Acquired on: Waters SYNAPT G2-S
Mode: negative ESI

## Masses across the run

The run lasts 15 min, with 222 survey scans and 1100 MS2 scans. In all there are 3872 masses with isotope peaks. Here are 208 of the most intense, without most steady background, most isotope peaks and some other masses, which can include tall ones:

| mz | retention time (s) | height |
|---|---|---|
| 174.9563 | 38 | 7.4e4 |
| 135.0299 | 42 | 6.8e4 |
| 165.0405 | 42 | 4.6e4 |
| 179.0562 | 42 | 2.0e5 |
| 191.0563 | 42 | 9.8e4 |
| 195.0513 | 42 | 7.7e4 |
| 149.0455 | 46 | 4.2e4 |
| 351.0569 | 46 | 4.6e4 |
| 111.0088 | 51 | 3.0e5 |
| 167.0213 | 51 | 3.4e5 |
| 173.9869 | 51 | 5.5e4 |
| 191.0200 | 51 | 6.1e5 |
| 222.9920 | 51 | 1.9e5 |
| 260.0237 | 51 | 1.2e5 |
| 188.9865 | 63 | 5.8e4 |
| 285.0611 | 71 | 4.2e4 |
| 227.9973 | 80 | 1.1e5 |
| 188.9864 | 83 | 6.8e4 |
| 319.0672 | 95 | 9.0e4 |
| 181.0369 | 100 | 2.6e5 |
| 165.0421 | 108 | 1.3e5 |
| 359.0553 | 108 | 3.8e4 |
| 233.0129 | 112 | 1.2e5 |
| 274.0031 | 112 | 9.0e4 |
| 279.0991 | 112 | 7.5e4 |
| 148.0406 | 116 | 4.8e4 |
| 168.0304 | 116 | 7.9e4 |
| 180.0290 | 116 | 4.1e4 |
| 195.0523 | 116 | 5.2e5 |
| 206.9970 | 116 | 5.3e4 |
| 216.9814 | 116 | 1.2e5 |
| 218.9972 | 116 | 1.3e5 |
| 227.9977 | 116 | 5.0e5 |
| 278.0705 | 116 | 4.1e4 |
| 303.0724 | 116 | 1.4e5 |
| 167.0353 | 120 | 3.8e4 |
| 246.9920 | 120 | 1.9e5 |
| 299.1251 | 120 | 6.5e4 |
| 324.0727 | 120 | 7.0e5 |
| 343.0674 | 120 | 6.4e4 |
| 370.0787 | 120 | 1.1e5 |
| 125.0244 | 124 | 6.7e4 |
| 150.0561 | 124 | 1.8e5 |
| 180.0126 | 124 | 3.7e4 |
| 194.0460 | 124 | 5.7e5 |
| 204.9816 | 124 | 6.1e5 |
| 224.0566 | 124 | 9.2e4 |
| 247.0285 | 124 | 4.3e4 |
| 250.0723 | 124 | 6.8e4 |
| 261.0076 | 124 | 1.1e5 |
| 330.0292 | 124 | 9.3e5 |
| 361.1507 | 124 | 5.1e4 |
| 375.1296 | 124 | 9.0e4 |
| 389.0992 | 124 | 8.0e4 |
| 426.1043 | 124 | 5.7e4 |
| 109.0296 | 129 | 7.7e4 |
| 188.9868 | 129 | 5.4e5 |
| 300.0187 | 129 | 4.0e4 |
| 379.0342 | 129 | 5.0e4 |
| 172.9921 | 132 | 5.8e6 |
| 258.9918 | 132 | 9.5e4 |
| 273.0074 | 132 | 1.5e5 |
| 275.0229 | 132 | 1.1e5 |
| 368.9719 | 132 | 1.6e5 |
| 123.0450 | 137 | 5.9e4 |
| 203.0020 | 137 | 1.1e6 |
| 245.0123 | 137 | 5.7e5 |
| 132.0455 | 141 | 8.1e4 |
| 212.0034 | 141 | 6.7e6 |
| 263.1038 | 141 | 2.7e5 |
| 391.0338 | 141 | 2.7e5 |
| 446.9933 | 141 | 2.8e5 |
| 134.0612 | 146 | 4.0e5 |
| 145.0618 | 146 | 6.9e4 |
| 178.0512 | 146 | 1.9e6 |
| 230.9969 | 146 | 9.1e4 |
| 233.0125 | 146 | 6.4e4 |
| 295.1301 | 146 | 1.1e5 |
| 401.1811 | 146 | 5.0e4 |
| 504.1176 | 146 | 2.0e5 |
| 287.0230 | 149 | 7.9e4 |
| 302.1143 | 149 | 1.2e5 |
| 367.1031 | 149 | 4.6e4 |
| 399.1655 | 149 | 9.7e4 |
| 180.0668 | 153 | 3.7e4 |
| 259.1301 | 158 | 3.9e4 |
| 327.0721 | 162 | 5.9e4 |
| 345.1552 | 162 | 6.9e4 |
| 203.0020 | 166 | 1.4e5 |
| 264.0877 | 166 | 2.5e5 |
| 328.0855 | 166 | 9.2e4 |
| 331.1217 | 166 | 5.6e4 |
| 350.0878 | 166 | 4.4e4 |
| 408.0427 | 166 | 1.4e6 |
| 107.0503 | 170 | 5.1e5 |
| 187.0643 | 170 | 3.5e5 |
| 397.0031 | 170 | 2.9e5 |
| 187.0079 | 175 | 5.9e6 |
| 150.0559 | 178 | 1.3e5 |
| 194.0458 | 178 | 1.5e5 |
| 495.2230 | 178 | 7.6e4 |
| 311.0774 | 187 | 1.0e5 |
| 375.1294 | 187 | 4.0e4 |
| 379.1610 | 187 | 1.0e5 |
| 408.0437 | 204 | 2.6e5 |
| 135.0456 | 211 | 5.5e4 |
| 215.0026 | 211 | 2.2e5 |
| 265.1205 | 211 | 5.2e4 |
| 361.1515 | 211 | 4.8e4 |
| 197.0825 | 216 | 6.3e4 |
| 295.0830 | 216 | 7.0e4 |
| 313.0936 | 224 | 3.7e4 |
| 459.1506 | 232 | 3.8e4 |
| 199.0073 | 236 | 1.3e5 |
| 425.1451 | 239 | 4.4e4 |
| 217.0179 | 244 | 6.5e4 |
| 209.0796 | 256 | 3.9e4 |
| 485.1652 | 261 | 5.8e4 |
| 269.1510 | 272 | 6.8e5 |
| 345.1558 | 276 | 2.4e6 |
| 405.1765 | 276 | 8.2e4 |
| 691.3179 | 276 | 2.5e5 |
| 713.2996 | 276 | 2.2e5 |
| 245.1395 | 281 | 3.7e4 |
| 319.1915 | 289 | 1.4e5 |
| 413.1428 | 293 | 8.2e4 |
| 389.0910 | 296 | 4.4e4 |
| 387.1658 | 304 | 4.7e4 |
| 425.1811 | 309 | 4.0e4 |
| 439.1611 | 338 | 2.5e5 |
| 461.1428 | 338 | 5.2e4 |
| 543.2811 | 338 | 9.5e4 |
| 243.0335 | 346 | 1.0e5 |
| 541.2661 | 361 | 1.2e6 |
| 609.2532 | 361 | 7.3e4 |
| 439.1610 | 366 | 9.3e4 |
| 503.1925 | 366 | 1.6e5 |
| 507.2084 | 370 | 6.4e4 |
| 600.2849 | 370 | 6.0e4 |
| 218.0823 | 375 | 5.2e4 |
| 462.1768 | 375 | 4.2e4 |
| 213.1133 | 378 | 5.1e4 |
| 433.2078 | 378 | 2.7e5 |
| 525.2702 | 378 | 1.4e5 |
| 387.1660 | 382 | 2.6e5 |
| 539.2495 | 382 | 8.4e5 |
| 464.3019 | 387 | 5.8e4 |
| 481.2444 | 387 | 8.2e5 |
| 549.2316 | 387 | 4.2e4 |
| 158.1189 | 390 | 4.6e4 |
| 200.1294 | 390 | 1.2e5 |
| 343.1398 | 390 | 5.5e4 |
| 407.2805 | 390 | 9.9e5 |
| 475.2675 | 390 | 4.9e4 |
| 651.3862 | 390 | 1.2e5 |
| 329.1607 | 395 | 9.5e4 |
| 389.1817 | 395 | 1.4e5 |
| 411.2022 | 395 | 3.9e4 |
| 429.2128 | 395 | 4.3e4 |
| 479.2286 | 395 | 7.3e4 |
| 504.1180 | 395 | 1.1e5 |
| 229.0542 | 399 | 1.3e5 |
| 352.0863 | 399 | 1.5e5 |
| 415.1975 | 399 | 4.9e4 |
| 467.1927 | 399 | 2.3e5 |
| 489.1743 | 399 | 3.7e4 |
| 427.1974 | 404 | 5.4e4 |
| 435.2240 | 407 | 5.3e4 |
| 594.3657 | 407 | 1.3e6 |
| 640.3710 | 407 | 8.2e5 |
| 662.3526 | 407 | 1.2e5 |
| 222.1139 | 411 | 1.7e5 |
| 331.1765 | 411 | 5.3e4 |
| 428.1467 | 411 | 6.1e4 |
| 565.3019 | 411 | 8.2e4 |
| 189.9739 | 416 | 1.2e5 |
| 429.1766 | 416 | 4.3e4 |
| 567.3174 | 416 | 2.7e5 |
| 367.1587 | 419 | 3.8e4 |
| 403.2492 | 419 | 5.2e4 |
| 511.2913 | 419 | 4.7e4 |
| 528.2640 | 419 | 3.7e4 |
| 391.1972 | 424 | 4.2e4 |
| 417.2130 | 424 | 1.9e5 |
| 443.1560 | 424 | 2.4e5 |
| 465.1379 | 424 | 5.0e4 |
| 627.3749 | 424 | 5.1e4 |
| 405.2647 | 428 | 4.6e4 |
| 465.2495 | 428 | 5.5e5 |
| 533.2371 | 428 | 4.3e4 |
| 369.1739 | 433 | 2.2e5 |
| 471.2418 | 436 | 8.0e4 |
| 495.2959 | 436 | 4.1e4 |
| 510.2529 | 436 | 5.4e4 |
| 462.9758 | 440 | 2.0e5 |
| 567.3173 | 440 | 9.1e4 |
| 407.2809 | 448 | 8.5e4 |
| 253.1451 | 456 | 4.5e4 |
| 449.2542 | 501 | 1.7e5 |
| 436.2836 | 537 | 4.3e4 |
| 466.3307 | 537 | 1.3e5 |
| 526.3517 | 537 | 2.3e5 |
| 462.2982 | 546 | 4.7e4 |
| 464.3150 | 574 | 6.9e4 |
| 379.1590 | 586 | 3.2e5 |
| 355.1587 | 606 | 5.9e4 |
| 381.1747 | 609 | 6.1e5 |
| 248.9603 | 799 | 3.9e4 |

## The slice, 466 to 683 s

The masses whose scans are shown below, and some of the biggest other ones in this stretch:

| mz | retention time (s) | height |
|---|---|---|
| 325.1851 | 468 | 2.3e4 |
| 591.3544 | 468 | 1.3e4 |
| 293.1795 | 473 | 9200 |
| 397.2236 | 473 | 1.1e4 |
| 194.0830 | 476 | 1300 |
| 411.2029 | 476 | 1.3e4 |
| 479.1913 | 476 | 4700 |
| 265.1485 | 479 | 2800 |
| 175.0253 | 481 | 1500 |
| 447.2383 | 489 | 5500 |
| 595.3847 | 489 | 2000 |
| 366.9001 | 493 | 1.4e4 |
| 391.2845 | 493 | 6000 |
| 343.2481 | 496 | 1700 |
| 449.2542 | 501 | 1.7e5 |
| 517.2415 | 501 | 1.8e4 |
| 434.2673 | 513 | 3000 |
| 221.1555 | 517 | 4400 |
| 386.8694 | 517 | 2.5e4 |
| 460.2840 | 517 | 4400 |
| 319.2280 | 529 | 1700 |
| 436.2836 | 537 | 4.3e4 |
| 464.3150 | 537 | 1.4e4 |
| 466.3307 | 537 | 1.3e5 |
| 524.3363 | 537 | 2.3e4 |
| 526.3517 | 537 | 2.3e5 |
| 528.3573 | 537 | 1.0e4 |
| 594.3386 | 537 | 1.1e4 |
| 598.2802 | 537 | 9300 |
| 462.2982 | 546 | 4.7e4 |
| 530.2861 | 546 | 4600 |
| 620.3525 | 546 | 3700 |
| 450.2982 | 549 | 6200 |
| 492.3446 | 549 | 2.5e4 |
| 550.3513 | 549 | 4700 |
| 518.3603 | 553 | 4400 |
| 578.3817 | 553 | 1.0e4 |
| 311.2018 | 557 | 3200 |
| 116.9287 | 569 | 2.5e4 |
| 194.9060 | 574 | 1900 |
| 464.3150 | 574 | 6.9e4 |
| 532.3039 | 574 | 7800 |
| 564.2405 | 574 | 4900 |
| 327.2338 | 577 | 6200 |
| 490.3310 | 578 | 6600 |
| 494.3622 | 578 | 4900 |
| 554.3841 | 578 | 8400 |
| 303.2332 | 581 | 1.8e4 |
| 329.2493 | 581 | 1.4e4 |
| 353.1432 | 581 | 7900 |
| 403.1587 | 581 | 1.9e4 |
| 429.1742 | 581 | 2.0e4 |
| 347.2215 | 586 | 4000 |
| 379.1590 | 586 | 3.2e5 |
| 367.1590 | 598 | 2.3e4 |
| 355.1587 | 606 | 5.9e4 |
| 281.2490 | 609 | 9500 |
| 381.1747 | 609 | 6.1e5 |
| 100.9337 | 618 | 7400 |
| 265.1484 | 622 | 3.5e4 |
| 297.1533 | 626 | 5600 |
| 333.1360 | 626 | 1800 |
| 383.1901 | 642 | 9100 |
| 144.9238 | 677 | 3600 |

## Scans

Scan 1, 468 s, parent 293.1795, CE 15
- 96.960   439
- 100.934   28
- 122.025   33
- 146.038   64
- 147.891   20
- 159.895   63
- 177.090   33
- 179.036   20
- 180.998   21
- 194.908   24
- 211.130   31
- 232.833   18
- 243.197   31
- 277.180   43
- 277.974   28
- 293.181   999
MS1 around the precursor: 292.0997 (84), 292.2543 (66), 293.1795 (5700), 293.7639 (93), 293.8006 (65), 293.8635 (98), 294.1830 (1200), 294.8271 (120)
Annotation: Likely formula C14H30O4S ([M-H]-, ion C14H29O4S-). (p = 0.79).
Chance of each structure for C14H30O4S [M-H]-:
- sodium-tetradecyl-sulfate, CCCCC(CC)CCC(CC(C)C)OS(=O)(=O)O (38%)
- Myristyl sulfate, CCCCCCCCCCCCCCOS(=O)(=O)O (6%)
- tetradecan-2-yl hydrogen sulfate, CCCCCCCCCCCCC(C)OS(=O)(=O)O (3%)
- 7-methyltridecyl hydrogen sulfate, CCCCCCC(C)CCCCCCOS(=O)(=O)O (3%)
- something else (50%)
Annotated peaks:
- 96.960 HO4S-
- 243.197 C14H27O3- (loss of H2OS)
- 293.181 C14H29O4S- precursor

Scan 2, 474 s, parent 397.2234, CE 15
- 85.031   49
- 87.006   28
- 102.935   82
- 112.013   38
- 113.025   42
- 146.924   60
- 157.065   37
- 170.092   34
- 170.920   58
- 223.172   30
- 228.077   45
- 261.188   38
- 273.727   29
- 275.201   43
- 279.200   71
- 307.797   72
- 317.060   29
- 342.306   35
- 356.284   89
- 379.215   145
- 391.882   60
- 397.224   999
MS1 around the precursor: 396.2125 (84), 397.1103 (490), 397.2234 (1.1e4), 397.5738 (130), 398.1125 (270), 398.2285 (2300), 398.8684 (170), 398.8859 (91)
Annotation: Best ion formula, uncertain: C21H33O7-.

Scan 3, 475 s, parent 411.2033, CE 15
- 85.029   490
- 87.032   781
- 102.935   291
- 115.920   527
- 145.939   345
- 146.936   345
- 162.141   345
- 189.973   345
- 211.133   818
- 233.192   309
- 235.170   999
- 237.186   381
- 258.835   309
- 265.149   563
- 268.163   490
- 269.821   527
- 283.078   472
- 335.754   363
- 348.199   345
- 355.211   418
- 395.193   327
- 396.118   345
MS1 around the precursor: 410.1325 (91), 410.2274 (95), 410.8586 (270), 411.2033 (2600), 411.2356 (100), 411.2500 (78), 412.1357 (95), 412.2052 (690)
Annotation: Best ion formula, uncertain: C21H31O8-. A better scan would help confirm this. Much of the strong signal is not assigned to this ion.

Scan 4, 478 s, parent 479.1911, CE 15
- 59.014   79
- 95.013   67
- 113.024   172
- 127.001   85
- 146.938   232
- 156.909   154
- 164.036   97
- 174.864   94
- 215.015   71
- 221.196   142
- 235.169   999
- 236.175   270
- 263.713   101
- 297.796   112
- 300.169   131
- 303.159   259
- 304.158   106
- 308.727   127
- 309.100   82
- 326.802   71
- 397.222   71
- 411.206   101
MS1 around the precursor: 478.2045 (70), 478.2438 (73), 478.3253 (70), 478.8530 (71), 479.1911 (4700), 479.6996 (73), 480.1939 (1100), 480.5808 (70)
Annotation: Best ion formula, uncertain: C24H31O10-. (p = 0.58).
Annotated peaks:
- 59.014 C2H3O2-
- 95.013 C5H3O2-
- 113.024 C5H5O3-
- 235.169 C15H23O2-
- 303.159 C18H23O4-
- 309.100 C15H17O7-

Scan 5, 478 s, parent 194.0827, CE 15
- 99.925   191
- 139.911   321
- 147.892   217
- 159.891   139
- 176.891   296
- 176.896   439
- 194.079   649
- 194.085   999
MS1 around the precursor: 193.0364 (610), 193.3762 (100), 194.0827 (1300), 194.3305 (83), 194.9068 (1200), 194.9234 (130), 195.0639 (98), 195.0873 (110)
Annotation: The ion is C10H12NO3-. A better scan would help confirm this. The spectrum may be mixed.

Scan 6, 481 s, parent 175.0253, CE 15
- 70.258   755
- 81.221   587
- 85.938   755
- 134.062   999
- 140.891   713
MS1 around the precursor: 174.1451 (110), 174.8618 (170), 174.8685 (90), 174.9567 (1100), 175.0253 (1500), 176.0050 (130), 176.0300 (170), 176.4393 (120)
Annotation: Best ion formula, uncertain: C6H7O6-. May be an in-source fragment. Much of the strong signal is not assigned to this ion. The spectrum may be mixed.

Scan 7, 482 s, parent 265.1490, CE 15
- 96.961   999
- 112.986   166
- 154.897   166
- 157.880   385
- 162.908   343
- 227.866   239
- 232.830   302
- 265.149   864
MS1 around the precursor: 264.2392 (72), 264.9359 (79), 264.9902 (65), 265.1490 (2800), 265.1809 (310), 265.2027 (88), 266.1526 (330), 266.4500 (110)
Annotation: The ion is C12H25O4S-. A better scan would help confirm this.

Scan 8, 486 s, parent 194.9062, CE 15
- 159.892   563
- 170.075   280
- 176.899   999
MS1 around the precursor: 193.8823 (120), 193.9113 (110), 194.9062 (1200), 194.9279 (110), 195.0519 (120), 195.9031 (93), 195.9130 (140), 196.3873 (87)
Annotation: Reads as inorganic or metal-containing ion. A better scan would help confirm this. (p = 0.78) The spectrum may be mixed.

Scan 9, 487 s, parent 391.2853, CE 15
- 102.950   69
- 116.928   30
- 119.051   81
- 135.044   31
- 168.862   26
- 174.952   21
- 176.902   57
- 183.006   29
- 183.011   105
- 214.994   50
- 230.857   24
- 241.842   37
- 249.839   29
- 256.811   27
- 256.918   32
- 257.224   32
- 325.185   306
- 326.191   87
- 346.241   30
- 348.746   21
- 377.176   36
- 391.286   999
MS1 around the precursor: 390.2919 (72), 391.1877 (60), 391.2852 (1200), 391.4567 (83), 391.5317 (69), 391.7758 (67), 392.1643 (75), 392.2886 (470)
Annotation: Best ion formula, uncertain: C24H39O4-.

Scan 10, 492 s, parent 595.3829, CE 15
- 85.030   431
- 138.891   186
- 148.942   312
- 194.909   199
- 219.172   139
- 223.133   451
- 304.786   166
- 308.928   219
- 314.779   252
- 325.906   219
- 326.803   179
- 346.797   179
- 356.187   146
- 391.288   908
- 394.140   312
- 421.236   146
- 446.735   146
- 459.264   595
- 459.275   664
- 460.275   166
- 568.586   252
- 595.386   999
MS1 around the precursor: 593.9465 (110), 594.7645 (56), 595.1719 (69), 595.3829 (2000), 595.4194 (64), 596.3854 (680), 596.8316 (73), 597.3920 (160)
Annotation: No confident formula. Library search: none.

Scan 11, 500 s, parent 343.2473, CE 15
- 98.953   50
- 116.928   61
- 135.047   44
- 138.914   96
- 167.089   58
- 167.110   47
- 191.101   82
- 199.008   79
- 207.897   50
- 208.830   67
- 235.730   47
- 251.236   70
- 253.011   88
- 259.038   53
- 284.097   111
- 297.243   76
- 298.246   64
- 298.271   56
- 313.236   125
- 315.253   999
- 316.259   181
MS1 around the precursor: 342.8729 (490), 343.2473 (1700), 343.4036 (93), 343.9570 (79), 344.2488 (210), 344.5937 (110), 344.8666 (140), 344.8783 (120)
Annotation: The ion is C19H35O5-. A better scan would help confirm this. (p = 0.98).
Annotated peaks:
- 297.243 C18H33O3- (loss of CH2O2)
- 313.236 C18H33O4- (loss of CH2O)
- 315.253 C18H35O4- (loss of CO)

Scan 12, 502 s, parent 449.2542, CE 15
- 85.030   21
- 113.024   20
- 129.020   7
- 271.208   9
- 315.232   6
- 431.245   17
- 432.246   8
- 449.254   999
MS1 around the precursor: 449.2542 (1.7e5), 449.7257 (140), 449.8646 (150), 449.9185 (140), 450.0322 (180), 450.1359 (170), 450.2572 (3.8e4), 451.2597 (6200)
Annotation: Best ion formula, uncertain: C25H37O7-. (p = 0.68).
Chance of each structure for C25H38O7 [M-H]-:
- CC12C=CCC1C1CCC3CC(OC4OC(C(=O)O)C(O)C(O)C4O)CCC3(C)C1CC2 (15%)
- something else (85%)
Annotated peaks:
- 85.030 C4H5O2-
- 113.024 C5H5O3-
- 129.020 C5H5O4-
- 271.208 C19H27O-
- 315.232 C21H31O2-
- 431.245 C25H35O6- (loss of H2O)
- 449.254 C25H37O7- precursor

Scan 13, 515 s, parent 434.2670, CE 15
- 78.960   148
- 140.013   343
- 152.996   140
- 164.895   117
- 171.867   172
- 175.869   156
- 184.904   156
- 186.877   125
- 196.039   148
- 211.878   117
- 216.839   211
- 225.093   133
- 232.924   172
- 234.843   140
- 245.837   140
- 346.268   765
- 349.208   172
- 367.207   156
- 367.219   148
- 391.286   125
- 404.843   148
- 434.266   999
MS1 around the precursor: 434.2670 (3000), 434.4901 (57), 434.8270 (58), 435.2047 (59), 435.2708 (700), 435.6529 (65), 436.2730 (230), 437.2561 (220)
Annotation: Best ion formula, uncertain: C21H41NO6P-. This ion alone may not settle the call. Much of the strong signal is not assigned to this ion.

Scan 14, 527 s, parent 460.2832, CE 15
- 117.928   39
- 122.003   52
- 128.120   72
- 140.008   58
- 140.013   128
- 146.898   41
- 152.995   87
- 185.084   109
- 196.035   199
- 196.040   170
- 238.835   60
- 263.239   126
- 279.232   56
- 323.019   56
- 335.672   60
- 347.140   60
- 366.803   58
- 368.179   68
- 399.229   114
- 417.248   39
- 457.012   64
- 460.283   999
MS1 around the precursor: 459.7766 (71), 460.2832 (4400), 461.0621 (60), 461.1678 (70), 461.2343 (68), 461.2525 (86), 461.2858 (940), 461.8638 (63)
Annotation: Best ion formula, uncertain: C23H43NO6P-.

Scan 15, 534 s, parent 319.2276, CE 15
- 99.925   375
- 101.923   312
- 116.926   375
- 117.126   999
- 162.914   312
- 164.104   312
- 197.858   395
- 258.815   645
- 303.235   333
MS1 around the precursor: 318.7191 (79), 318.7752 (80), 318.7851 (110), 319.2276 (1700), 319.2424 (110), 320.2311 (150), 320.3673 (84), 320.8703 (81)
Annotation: Best ion formula, uncertain: C18H32NaO3-. This ion alone may not settle the call. Much of the strong signal is not assigned to this ion.

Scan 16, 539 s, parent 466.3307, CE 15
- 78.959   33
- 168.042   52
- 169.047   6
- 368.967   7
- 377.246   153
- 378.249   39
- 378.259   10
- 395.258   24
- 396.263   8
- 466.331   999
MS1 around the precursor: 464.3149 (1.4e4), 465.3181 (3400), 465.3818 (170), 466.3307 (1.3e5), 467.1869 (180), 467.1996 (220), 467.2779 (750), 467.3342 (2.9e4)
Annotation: Best ion formula, uncertain: C23H49NO6P-. (p = 0.57).
Chance of each structure for C23H50NO6P [M-H]-:
- COC(COCCC(C)CCCC(C)CCCC(C)C)COP(=O)(O)OCCN(C)C (12%)
- something else (88%)
Annotated peaks:
- 78.959 O3P-
- 168.042 C4H11NO4P-
- 377.246 C19H38O5P- (loss of C4H11NO)
- 395.258 C19H40O6P- (loss of C4H9N)
- 466.331 C23H49NO6P- precursor

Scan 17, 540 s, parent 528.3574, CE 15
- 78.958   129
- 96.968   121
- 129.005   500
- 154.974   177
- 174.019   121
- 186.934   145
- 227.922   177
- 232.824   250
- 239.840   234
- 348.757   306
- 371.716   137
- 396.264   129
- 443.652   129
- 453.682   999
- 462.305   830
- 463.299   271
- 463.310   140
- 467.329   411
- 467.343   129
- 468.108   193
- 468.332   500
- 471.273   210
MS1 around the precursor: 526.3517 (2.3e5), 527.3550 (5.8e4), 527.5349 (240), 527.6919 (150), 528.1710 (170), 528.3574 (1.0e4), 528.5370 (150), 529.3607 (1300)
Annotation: Best ion formula, uncertain: C25H53NO8P-. The selected precursor is its M+2 isotope peak.

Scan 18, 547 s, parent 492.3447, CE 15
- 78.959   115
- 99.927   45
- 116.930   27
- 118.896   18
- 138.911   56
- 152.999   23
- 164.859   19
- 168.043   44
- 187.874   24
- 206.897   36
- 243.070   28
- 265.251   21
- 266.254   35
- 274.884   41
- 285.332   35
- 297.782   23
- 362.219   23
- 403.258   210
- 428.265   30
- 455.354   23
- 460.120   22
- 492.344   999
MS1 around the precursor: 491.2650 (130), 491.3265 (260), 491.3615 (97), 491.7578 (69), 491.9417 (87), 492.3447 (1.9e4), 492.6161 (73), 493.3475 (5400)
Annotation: Best ion formula, uncertain: C25H51NO6P-.

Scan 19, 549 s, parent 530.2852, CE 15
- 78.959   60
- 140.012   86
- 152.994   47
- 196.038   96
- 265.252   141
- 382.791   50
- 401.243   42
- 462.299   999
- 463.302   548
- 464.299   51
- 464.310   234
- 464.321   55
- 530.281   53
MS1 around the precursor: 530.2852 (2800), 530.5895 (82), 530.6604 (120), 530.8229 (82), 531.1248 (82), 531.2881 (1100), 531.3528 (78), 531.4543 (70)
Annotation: Tentatively the lipid LPE O-18:2 (C23H46NO6P, [M-H+HCOONa]-). This ion alone may not settle the call. (p = 0.65).
Annotated peaks:
- 78.959 O3P-
- 152.994 CH7NaO5P-
- 401.243 C19H39NaO5P-
- 530.281 C24H46NNaO8P- precursor

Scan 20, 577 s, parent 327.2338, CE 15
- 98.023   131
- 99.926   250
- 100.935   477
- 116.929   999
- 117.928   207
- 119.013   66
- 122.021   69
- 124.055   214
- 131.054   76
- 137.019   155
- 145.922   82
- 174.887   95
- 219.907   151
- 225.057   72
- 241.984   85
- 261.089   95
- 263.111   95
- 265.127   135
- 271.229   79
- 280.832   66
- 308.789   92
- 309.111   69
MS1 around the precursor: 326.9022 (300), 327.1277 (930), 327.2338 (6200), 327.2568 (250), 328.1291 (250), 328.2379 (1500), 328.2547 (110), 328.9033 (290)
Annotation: Best ion formula, uncertain: C22H31O2-. This spectrum alone may not be enough to confirm it. Much of the strong signal is not assigned to this ion.

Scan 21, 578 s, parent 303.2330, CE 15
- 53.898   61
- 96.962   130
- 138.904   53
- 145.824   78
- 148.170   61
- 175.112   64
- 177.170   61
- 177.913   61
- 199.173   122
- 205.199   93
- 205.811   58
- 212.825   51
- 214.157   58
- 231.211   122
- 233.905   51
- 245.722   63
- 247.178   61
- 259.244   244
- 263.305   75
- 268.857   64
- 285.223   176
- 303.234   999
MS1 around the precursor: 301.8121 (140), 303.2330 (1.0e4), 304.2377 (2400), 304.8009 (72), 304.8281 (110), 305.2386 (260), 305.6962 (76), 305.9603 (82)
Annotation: The ion is C20H31O2-.

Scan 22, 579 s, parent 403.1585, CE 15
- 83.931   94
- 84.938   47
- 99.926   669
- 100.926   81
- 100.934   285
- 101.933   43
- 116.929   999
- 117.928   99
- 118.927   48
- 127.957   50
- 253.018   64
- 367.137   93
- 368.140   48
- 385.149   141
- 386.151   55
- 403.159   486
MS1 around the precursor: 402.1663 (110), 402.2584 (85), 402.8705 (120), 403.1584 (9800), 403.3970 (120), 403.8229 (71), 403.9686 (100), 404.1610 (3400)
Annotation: Reads as iron adduct ion (FeC18H34NO3Cl-). (p = 0.53)

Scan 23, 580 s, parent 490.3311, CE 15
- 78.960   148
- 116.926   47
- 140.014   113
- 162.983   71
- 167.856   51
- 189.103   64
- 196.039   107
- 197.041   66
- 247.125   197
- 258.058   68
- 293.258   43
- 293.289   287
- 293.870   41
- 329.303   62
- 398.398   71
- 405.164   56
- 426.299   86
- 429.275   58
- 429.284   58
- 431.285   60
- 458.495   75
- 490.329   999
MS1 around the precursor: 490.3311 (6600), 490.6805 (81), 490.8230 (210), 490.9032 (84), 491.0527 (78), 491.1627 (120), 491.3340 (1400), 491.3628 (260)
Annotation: Best ion formula, uncertain: C25H49NO6P-.

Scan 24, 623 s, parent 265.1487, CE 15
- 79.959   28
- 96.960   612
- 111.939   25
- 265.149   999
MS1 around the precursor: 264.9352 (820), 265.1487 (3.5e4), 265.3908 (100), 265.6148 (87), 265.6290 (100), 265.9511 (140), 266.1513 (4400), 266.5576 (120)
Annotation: Likely formula C12H26O4S ([M-H]-, ion C12H25O4S-). A better scan would help confirm this. (p = 0.92).
Chance of each structure for C12H26O4S [M-H]-:
- Dodecyl sulfate, CCCCCCCCCCCCOS(=O)(=O)O (21%)
- 2-butyloctyl hydrogen sulfate, CCCCCCC(CCCC)COS(=O)(=O)O (4%)
- 7-methylundecyl hydrogen sulfate, CCCCC(C)CCCCCCOS(=O)(=O)O (4%)
- something else (71%)
Annotated peaks:
- 96.960 HO4S-
- 265.149 C12H25O4S- precursor

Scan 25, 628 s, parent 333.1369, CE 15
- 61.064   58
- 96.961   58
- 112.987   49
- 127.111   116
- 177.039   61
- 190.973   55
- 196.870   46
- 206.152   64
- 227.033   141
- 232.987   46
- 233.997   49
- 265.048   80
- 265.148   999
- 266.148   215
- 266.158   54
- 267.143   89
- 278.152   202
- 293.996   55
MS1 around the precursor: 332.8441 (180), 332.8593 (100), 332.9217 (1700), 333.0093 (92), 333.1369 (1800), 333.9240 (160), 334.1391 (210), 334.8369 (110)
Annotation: Elutes with scan 24, and the two masses fit one molecule, C12H26O4S, as [M-H]- there and [M-H+HCOONa]- here. The ion is then C13H26NaO6S-.
Annotated peaks:
- 96.961 HO4S-
- 265.148 C12H25O4S- (loss of CHNaO2)

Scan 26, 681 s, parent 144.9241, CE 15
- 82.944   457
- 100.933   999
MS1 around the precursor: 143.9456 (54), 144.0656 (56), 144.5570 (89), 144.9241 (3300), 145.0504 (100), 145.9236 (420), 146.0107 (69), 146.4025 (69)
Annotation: Reads as inorganic or metal-containing ion. A better scan would help confirm this. (p = 0.55)

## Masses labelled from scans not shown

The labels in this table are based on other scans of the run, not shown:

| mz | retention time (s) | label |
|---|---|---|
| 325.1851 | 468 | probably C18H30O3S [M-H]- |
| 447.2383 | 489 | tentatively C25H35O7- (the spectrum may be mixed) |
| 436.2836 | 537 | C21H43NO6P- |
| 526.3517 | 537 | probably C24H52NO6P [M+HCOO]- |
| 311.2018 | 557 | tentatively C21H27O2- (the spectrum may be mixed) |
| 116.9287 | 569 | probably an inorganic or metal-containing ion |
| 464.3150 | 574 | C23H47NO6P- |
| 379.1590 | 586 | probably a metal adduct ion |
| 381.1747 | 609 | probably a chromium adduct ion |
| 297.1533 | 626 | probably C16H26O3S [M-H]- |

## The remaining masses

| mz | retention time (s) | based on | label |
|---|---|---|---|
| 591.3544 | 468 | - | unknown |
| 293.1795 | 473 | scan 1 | probably C14H30O4S [M-H]- |
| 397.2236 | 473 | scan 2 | tentatively C21H33O7- |
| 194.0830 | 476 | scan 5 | probably C10H12NO3- (the spectrum may be mixed) |
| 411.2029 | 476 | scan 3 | tentatively C21H31O8- (the spectrum may be mixed) |
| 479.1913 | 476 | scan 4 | tentatively C24H31O10- |
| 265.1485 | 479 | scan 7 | probably C12H25O4S- |
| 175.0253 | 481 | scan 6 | tentatively C6H7O6- (the spectrum may be mixed) |
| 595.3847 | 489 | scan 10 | unknown |
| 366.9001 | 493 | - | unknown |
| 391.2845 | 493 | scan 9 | tentatively C24H39O4- |
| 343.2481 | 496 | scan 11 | probably C19H35O5- |
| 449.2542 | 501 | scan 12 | tentatively C25H37O7- |
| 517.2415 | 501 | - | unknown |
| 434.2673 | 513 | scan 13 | tentatively C21H41NO6P- (the spectrum may be mixed) |
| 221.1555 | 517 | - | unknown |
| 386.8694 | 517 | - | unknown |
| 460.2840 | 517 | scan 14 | tentatively C23H43NO6P- |
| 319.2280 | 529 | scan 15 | tentatively C18H32NaO3- (the spectrum may be mixed) |
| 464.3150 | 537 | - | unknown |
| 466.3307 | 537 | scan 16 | tentatively C23H49NO6P- |
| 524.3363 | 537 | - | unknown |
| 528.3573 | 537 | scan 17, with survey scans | probably an isotope peak of 526.3517 |
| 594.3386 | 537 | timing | probably [M+HCOO+HCOONa]- of the molecule that gives 526.3517 (C24H52NO6P) |
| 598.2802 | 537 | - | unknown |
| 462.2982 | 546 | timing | probably [M-H]- of the molecule that gives 530.2861 (tentatively LPE O-18:2) |
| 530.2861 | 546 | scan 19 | tentatively LPE O-18:2, C23H46NO6P [M-H+HCOONa]- |
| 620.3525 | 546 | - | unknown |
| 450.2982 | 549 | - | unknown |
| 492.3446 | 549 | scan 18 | tentatively C25H51NO6P- |
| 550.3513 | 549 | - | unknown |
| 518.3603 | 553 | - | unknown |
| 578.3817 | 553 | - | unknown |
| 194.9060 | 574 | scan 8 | probably an inorganic or metal-containing ion |
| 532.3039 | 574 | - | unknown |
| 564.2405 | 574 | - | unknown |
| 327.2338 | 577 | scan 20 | tentatively C22H31O2- (the spectrum may be mixed) |
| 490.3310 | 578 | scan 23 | tentatively C25H49NO6P- |
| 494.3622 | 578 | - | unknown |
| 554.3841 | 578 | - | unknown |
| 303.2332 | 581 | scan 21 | probably C20H31O2- |
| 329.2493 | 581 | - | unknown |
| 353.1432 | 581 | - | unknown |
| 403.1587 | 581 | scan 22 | probably an iron adduct ion |
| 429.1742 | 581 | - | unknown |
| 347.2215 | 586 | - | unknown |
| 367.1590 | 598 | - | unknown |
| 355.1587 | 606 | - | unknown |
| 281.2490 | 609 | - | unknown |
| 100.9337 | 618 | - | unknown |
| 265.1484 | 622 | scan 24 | probably C12H26O4S [M-H]- |
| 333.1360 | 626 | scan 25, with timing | probably [M-H+HCOONa]- of the molecule that gives 265.1484 (C12H26O4S) |
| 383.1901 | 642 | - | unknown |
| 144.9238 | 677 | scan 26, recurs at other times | probably an inorganic or metal-containing ion (perhaps background, or a peak's tail) |

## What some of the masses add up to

- At 537 s, 2 masses probably come from one molecule, C24H52NO6P: 526.3517 [M+HCOO]- and 594.3386 [M+HCOO+HCOONa]-.
- At 546 s, 2 masses probably come from one molecule, tentatively LPE O-18:2 (C23H46NO6P): 530.2861 [M-H+HCOONa]- and 462.2982 [M-H]-.
- At 622 s, 2 masses probably come from one molecule, C12H26O4S: 265.1484 [M-H]- and 333.1360 [M-H+HCOONa]-.